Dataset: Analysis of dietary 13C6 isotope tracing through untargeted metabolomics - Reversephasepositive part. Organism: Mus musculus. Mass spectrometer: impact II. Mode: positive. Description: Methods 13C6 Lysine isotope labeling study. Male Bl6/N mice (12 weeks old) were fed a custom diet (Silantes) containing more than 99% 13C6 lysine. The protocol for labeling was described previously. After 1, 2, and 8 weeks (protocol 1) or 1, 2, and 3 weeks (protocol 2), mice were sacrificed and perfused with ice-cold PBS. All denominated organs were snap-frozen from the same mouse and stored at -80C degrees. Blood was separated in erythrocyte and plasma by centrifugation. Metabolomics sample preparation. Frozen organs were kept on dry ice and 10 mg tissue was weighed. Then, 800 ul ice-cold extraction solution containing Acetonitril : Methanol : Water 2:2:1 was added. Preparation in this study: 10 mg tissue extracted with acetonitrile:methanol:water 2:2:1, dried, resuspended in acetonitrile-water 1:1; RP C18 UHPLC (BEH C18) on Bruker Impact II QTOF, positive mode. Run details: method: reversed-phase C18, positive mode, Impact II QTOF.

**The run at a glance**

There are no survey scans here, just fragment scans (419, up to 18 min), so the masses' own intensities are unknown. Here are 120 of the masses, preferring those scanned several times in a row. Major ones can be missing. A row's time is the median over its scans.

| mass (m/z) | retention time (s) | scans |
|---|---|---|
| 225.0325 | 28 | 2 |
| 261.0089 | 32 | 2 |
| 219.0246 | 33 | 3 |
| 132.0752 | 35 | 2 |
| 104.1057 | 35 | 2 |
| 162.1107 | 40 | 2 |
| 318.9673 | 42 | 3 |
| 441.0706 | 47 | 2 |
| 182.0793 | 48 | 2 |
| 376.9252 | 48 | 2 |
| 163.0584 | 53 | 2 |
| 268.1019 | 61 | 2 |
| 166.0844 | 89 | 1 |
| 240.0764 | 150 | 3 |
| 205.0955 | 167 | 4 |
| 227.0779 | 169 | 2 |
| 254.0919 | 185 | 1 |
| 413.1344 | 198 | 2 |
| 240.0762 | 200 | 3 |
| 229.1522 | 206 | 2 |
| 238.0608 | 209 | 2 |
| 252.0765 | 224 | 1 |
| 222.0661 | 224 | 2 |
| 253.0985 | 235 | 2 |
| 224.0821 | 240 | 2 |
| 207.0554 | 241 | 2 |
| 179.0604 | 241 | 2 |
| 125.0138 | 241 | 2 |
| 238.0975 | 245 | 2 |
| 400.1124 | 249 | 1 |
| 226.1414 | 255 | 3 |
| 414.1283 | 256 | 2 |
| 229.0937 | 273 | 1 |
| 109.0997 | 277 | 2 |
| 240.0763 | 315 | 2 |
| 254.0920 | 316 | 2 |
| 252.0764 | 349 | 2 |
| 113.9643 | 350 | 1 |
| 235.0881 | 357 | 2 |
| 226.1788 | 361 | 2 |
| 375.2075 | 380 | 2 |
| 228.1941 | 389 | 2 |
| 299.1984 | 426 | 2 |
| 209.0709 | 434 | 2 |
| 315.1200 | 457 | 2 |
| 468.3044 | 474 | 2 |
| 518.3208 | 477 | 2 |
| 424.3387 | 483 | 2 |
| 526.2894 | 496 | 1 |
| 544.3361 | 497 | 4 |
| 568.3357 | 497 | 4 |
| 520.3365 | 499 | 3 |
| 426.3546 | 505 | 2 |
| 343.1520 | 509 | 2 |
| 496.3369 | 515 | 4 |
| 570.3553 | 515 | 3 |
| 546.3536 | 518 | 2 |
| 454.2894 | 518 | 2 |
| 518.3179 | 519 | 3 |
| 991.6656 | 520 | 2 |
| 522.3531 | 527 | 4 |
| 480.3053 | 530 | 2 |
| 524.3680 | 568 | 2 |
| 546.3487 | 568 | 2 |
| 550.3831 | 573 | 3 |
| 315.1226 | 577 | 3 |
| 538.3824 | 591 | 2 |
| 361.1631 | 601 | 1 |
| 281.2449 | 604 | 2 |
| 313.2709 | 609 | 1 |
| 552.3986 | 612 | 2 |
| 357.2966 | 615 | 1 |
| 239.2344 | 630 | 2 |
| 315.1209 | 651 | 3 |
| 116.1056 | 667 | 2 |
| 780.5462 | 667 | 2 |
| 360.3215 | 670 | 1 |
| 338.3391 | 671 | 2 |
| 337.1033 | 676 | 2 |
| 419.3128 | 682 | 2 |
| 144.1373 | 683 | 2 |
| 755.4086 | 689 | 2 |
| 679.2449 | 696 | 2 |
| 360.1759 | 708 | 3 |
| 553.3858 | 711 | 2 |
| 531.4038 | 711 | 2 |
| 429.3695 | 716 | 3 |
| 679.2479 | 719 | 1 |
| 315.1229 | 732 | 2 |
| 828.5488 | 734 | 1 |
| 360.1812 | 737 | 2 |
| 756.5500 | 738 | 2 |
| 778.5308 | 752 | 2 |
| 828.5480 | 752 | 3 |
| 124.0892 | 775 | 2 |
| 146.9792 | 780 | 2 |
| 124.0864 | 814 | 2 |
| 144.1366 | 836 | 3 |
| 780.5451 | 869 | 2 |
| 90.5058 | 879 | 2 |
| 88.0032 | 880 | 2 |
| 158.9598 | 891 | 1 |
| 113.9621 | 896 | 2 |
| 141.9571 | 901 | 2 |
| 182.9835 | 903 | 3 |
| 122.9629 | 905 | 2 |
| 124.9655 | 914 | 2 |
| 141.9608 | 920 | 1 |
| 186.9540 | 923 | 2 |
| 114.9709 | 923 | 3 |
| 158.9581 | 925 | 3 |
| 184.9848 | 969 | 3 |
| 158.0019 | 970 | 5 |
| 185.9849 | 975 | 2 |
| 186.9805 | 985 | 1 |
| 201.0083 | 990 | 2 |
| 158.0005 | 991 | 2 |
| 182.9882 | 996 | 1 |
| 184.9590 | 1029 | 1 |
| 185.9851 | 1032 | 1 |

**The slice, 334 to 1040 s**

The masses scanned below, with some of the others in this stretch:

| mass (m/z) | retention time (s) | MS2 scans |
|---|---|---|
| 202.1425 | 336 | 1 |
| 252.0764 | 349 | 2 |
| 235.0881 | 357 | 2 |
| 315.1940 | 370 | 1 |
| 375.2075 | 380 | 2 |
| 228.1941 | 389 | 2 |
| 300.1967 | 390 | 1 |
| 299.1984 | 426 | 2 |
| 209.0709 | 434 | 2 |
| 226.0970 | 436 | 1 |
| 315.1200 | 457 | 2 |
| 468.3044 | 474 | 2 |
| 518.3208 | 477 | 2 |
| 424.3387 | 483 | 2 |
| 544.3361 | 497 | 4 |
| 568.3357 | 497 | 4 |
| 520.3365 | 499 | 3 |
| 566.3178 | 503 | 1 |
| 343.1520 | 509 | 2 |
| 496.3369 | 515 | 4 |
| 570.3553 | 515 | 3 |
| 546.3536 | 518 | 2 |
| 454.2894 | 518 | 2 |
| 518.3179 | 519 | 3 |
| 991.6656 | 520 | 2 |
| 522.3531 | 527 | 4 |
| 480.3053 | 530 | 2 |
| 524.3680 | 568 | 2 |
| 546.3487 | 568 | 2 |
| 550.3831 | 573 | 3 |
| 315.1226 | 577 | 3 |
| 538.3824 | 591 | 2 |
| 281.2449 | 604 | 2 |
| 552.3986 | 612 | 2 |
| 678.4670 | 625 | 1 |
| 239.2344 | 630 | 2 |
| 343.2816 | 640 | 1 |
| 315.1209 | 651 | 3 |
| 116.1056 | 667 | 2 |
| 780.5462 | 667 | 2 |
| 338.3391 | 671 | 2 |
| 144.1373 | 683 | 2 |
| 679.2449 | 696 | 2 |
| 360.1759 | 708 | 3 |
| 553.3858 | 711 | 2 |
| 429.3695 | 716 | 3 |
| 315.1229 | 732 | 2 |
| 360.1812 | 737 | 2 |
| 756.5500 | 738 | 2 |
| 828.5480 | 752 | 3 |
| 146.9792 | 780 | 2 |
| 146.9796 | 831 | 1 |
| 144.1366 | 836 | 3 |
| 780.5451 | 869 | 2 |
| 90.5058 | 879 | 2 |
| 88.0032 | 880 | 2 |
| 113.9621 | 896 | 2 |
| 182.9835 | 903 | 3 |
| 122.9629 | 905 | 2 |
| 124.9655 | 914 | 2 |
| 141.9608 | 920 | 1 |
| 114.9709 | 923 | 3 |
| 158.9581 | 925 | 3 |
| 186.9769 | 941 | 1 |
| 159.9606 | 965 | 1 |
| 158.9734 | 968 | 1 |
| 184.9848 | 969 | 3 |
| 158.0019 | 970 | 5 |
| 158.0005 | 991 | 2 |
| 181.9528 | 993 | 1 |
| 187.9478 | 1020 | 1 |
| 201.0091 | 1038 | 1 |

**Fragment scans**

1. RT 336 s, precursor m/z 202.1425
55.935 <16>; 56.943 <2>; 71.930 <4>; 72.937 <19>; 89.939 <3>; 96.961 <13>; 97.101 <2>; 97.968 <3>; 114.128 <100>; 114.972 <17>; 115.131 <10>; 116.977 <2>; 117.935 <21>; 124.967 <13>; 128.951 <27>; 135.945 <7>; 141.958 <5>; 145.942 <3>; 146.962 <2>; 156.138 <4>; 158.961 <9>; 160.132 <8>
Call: Likely formula C10H19NO3 ([M+H]+, ion C10H20NO3+). Much of the strong signal is not assigned to this ion.

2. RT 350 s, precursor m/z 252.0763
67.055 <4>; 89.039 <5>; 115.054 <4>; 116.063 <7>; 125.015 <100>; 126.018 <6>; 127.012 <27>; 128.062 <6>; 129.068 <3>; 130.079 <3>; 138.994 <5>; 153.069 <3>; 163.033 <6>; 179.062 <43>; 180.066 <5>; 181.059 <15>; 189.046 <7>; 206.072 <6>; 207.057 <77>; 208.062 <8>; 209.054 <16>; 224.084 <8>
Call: Ion formula C13H15ClNO2+; adduct and structure open. Likely class: Benzene and substituted derivatives.
Peaks: 67.055 C5H7+; 89.039 C7H5+; 115.054 C9H7+; 125.015 C7H6Cl+; 138.994 C7H4ClO+; 179.062 C11H12Cl+; 189.046 C12H10Cl+; 206.072 C12H13ClN+; 207.057 C12H12ClO+; 224.084 C12H15ClNO+

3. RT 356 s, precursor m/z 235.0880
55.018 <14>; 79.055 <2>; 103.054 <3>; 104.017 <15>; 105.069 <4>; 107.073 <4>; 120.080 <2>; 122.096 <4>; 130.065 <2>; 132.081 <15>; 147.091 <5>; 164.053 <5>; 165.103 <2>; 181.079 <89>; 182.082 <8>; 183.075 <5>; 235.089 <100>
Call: Likely formula C12H14N2OS ([M+H]+, ion C12H15N2OS+). Likely class: Benzene and substituted derivatives.
Ranked candidates for C12H14N2OS [M+H]+: 0.49 2-(2,6-dimethylphenyl)imino-1,3-thiazinan-4-one, Cc1cccc(C)c1N=C1NC(=O)CCS1; 0.13 2-(2,4-dimethylphenyl)imino-1,3-thiazinan-4-one, Cc1ccc(N=C2NC(=O)CCS2)c(C)c1; 0.38 not listed
Peaks: 55.018 C3H3O+; 104.017 C3H6NOS+; 105.069 C8H9+; 122.096 C8H12N+; 132.081 C9H10N+; 147.091 C9H11N2+; 164.053 C9H10NS+; 181.079 C9H13N2S+; 235.089 precursor

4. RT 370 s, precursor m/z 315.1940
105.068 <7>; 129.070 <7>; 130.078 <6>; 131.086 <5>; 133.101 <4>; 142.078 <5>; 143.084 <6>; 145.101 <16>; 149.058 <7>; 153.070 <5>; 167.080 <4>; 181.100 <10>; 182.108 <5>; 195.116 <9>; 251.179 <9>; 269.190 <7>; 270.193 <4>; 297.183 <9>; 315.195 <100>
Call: Ion formula C20H27O3+; adduct and structure open.
Peaks: 129.070 C10H9+; 130.078 C10H10+•; 131.086 C10H11+; 133.101 C10H13+; 142.078 C11H10+•; 143.084 C11H11+; 145.101 C11H13+; 153.070 C12H9+; 195.116 C15H15+; 251.179 C19H23+; 269.190 C19H25O+; 297.183 C20H25O2+; 315.195 precursor

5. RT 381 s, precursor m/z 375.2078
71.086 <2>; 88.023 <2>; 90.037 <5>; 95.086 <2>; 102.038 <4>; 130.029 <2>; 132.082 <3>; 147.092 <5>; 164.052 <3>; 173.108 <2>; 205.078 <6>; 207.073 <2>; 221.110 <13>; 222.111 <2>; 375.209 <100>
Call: Small ions: 147.092 C9H11N2+, 95.086 C7H11+, 71.086 C5H11+. Ranked ion formulas (unconfirmed): C21H31N2O2S+, score 0.10.

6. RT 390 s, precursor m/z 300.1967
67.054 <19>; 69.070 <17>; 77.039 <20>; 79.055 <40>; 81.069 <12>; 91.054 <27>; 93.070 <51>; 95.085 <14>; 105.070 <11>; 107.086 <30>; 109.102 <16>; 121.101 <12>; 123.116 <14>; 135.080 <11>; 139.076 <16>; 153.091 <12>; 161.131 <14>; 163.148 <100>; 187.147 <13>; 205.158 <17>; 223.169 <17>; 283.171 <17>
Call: Ion formula C16H30NO2S+; adduct and structure open.
Peaks: 67.054 C5H7+; 69.070 C5H9+; 77.039 C6H5+; 79.055 C6H7+; 81.069 C6H9+; 91.054 C7H7+; 93.070 C7H9+; 95.085 C7H11+; 105.070 C8H9+; 107.086 C8H11+; 109.102 C8H13+; 121.101 C9H13+; 123.116 C9H15+; 135.080 C9H11O+; 139.076 C8H11O2+; 153.091 C9H13O2+; 161.131 C12H17+; 163.148 C12H19+; 187.147 C14H19+; 205.158 C14H21O+; 223.169 C14H23O2+; 283.171 C16H27O2S+

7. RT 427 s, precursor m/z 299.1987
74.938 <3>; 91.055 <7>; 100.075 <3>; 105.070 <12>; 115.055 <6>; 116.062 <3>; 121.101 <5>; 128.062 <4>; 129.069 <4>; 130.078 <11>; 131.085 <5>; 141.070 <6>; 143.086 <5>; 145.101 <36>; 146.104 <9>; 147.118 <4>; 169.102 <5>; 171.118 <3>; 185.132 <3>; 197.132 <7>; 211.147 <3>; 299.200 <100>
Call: Ion formula C20H27O2+; adduct and structure open.
Peaks: 91.055 C7H7+; 105.070 C8H9+; 115.055 C9H7+; 121.101 C9H13+; 128.062 C10H8+•; 129.069 C10H9+; 130.078 C10H10+•; 131.085 C10H11+; 141.070 C11H9+; 143.086 C11H11+; 145.101 C11H13+; 169.102 C13H13+; 185.132 C14H17+; 197.132 C15H17+; 211.147 C16H19+; 299.200 precursor

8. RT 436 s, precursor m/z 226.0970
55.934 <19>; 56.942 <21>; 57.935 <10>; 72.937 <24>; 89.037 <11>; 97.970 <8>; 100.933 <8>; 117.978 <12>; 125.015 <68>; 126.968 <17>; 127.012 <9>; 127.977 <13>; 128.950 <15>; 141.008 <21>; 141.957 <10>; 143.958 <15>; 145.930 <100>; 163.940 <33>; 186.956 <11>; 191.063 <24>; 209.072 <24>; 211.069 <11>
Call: Best ion formula, uncertain: C12H17ClNO+. Another ion of the same compound would help confirm this. Much of the strong signal is not assigned to this ion.

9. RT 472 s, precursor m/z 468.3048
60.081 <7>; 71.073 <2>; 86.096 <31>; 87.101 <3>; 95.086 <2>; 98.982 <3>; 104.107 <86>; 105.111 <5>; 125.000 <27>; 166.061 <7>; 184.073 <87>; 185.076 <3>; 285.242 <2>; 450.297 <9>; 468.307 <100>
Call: [M+H]+ of LPC 14:0, C22H46NO7P (rule-based lipid annotation).
Peaks: 60.081 C3H10N+; 86.096 C5H12N+; 104.107 C5H14NO+; 125.000 C2H6O4P+; 184.073 C5H15NO4P+; 450.297 C22H45NO6P+; 468.307 precursor

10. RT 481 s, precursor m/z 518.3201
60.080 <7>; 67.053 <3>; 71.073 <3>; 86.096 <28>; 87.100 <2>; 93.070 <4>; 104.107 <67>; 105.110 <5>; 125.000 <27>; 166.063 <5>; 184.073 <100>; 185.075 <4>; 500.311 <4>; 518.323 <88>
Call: Fragments are those of a lysophosphatidylcholine. Mass fits LPC 18:3, C26H48NO7P, as [M+H]+.
Peaks: 60.080 C3H10N+; 86.096 C5H12N+; 104.107 C5H14NO+; 125.000 C2H6O4P+; 166.063 C5H13NO3P+; 184.073 C5H15NO4P+; 518.323 precursor

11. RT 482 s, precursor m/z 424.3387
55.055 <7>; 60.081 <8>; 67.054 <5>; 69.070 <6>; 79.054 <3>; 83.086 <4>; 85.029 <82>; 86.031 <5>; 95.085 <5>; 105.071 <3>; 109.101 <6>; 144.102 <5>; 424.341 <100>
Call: Ion formula C25H46NO4+; adduct and structure open.
Peaks: 55.055 C4H7+; 60.081 C3H10N+; 67.054 C5H7+; 69.070 C5H9+; 79.054 C6H7+; 83.086 C6H11+; 85.029 C4H5O2+; 95.085 C7H11+; 109.101 C8H13+; 144.102 C7H14NO2+; 424.341 precursor

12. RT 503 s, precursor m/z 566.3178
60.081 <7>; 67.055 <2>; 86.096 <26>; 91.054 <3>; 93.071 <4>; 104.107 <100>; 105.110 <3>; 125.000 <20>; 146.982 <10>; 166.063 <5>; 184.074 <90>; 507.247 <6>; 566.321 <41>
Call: Ion formula C28H50NNaO7P+; adduct and structure open. Likely class: Glycerophospholipids.
Peaks: 60.081 C3H10N+; 86.096 C5H12N+; 104.107 C5H14NO+; 146.982 C2H5NaO4P+; 507.247 C25H41NaO7P+; 566.321 precursor

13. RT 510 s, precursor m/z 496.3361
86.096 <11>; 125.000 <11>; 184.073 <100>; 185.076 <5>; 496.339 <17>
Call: Ion formula C24H51NO7P+; adduct and structure open. Likely class: Glycerophospholipids.
Peaks: 86.096 C5H12N+; 125.000 C2H6O4P+; 184.073 C5H15NO4P+; 496.339 precursor

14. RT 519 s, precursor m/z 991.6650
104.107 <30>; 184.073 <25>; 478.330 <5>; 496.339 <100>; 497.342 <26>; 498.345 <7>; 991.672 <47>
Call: Ion formula C48H101N2O14P2+; adduct and structure open.
Peaks: 104.107 C5H14NO+; 184.073 C5H15NO4P+; 991.672 precursor

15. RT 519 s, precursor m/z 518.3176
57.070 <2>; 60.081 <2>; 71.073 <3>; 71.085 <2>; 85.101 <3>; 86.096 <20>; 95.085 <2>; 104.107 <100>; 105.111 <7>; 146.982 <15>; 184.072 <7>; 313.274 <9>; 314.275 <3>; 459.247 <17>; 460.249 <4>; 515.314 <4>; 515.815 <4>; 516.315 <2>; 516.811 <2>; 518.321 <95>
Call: LPC 16:0, C24H50NO7P, [M+Na]+ (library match). Branching and the place of the chain on the backbone are not determined.
Peaks: 57.070 C4H9+; 60.081 C3H10N+; 71.085 C5H11+; 85.101 C6H13+; 86.096 C5H12N+; 95.085 C7H11+; 104.107 C5H14NO+; 146.982 C2H5NaO4P+; 313.274 C19H37O3+; 459.247 C21H41NaO7P+

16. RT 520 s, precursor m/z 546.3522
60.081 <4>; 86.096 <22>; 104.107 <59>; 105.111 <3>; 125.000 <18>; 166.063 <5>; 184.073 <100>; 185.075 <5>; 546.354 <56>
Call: Lipid: LPC 20:3 (C28H52NO7P, [M+H]+). The chain is known only by its carbons and double bonds.
Peaks: 60.081 C3H10N+; 86.096 C5H12N+; 104.107 C5H14NO+; 125.000 C2H6O4P+; 166.063 C5H13NO3P+; 184.073 C5H15NO4P+; 546.354 precursor

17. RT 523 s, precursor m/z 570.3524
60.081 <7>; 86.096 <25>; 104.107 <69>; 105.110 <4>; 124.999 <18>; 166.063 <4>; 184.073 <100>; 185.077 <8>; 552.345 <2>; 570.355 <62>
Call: [M+H]+ of LPC 22:5, C30H52NO7P (rule-based lipid annotation).
Peaks: 60.081 C3H10N+; 86.096 C5H12N+; 104.107 C5H14NO+; 124.999 C2H6O4P+; 166.063 C5H13NO3P+; 184.073 C5H15NO4P+; 570.355 precursor

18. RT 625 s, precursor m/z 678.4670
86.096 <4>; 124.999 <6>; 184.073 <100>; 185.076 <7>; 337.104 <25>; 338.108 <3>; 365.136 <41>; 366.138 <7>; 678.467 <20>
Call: Likely formula C35H68NO9P ([M+H]+, ion C35H69NO9P+).
Peaks: 124.999 C2H6O4P+; 184.073 C5H15NO4P+; 337.104 C13H22O8P+; 678.467 precursor

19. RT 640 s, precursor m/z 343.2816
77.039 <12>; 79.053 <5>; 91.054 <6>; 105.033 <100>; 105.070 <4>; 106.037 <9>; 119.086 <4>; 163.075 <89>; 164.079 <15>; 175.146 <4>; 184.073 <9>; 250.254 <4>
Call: Ranked ion formulas (unconfirmed): C20H39O4+, score 0.75. If right, neutral C20H38O4, [M+H]+. Under C20H39O4+: fragment formulas: 119.086 C9H11+, 105.070 C8H9+, 105.033 C7H5O+, 91.054 C7H7+, 77.039 C6H5+.

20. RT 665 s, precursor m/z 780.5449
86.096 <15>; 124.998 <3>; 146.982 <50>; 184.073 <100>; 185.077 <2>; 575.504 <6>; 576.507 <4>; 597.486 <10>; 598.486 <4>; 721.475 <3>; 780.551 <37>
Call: Best ion formula, uncertain: C42H80NNaO8P+.
Peaks: 86.096 C5H12N+; 146.982 C2H5NaO4P+; 780.551 precursor

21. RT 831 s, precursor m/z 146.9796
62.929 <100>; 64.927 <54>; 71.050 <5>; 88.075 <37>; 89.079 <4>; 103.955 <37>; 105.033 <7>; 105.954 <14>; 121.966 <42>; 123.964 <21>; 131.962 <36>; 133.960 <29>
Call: Likely inorganic or metal-containing ion.

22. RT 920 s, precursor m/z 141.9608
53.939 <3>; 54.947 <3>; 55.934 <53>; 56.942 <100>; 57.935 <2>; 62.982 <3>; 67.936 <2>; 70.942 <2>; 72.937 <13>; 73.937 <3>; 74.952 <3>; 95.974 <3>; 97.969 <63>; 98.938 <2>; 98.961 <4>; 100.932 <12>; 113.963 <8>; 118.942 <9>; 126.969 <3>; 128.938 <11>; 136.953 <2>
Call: Likely inorganic or metal-containing ion.

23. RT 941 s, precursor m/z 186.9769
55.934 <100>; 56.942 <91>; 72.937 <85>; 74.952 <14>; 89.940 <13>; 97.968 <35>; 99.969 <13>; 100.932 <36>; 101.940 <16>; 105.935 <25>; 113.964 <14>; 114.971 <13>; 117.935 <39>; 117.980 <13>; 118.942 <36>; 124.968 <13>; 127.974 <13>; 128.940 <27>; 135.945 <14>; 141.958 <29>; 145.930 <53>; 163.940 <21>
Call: Likely inorganic or metal-containing ion.

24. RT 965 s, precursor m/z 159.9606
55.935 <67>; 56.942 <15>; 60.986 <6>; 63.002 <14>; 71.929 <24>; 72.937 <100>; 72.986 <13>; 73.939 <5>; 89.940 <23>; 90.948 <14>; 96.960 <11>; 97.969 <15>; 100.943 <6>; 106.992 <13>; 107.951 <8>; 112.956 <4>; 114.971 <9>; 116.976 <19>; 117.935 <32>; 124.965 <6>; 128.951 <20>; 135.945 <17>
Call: Likely inorganic or metal-containing ion.

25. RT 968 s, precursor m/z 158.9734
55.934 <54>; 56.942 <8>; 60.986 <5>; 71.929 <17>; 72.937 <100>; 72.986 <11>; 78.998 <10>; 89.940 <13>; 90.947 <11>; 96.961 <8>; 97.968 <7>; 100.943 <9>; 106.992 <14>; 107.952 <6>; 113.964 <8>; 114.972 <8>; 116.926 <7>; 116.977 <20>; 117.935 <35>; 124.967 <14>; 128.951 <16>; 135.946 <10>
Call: Likely inorganic or metal-containing ion.

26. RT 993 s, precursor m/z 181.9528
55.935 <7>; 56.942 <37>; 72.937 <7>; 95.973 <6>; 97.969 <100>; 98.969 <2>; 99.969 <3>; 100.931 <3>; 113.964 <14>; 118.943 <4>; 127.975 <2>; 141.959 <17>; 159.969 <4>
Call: Likely inorganic or metal-containing ion.

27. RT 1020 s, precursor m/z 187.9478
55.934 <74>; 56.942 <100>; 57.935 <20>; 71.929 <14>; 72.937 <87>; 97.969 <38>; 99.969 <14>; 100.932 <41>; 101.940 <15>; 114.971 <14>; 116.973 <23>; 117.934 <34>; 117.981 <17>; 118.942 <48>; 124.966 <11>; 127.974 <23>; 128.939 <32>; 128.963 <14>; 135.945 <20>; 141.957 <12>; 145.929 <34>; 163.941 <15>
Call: Likely inorganic or metal-containing ion.

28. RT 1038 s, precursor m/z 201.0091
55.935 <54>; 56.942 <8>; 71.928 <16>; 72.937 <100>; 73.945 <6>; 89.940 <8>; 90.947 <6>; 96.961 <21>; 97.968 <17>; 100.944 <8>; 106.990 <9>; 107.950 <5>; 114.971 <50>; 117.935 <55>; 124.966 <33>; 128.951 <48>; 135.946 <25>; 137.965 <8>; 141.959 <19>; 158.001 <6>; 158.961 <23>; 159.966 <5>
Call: Likely inorganic or metal-containing ion.

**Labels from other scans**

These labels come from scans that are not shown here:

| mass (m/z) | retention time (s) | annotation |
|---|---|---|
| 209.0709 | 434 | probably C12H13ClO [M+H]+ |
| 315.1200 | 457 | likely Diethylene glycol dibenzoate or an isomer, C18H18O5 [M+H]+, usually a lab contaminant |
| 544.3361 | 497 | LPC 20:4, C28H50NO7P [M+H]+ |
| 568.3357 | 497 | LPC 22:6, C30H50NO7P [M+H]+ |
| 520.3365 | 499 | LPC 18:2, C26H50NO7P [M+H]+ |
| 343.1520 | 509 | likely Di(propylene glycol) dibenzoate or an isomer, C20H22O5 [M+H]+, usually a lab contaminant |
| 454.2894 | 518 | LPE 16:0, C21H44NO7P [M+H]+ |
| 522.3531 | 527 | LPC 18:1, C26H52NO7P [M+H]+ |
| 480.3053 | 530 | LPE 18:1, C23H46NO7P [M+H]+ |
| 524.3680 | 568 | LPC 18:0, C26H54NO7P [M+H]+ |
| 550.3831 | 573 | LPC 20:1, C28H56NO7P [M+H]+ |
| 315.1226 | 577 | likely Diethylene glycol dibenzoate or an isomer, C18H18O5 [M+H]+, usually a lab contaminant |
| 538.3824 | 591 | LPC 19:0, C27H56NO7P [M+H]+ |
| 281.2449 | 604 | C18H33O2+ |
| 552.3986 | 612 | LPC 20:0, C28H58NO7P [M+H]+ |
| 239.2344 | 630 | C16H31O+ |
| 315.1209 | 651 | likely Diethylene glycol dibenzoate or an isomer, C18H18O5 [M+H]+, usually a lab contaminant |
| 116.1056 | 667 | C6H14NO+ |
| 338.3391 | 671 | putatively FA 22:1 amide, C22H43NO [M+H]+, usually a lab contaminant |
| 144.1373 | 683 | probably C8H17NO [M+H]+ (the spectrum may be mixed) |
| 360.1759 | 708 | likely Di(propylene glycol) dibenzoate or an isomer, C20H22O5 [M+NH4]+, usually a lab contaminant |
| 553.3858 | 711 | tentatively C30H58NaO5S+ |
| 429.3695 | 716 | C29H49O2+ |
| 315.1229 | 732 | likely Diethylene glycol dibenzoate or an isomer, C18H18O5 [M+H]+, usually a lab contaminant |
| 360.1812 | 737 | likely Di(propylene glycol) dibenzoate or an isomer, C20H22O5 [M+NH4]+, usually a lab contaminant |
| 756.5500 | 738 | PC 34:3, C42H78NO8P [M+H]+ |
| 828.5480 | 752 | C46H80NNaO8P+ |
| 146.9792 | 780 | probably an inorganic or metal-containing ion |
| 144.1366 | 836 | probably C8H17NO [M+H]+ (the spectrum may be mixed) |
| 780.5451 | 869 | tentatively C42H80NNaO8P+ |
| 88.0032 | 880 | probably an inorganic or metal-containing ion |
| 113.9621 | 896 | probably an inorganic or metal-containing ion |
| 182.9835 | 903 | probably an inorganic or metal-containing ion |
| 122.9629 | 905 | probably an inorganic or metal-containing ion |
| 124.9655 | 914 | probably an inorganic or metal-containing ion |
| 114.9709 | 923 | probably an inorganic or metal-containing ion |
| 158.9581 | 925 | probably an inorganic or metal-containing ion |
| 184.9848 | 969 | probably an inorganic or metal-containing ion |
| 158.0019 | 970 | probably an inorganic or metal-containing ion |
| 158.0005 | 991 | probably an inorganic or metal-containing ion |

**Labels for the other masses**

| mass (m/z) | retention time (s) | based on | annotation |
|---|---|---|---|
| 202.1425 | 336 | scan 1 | probably C10H19NO3 [M+H]+ (the spectrum may be mixed) |
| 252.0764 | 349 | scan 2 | C13H15ClNO2+ |
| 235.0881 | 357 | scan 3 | probably C12H14N2OS [M+H]+ |
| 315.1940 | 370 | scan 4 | C20H27O3+ |
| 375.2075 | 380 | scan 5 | unlabelled |
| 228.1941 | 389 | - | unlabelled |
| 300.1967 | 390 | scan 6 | C16H30NO2S+ |
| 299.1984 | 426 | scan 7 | C20H27O2+ |
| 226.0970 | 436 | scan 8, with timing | probably [M+NH4]+ of the molecule that gives 209.0709 (C12H13ClO) |
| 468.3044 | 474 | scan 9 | LPC 14:0, C22H46NO7P [M+H]+ |
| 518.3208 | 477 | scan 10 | LPC 18:3, C26H48NO7P [M+H]+ |
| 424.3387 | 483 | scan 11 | C25H46NO4+ |
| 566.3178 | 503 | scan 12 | C28H50NNaO7P+ |
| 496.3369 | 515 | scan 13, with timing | probably [M+H]+ of the molecule that gives 518.3179 (putatively LPC 16:0) |
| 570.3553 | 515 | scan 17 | LPC 22:5, C30H52NO7P [M+H]+ |
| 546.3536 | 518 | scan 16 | LPC 20:3, C28H52NO7P [M+H]+ |
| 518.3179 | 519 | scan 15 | putatively LPC 16:0, C24H50NO7P [M+Na]+ |
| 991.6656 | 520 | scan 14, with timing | probably [2M+H]+ of the molecule that gives 518.3179 (putatively LPC 16:0) |
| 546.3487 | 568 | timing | probably [M+Na]+ of the molecule that gives 524.3680 (LPC 18:0) |
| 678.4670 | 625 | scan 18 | probably C35H68NO9P [M+H]+ |
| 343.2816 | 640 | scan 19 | unlabelled |
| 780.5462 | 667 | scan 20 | tentatively C42H80NNaO8P+ |
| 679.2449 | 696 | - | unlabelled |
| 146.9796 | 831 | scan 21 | probably an inorganic or metal-containing ion |
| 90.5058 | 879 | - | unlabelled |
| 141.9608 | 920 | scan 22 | probably an inorganic or metal-containing ion |
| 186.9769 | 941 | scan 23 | probably an inorganic or metal-containing ion |
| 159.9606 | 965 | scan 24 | probably an inorganic or metal-containing ion |
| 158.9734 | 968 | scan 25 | probably an inorganic or metal-containing ion |
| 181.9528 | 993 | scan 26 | probably an inorganic or metal-containing ion |
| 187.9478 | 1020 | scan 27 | probably an inorganic or metal-containing ion |
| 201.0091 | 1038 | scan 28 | probably an inorganic or metal-containing ion |

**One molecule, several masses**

- At 434 s, 2 masses probably come from one molecule, C12H13ClO: 209.0709 [M+H]+ and 226.0970 [M+NH4]+.
- At 519 s, 3 masses probably come from one molecule, putatively LPC 16:0 (C24H50NO7P): 518.3179 [M+Na]+, 496.3369 [M+H]+ and 991.6656 [2M+H]+.
- At 568 s, 2 masses probably come from one molecule, LPC 18:0 (C26H54NO7P): 524.3680 [M+H]+ and 546.3487 [M+Na]+.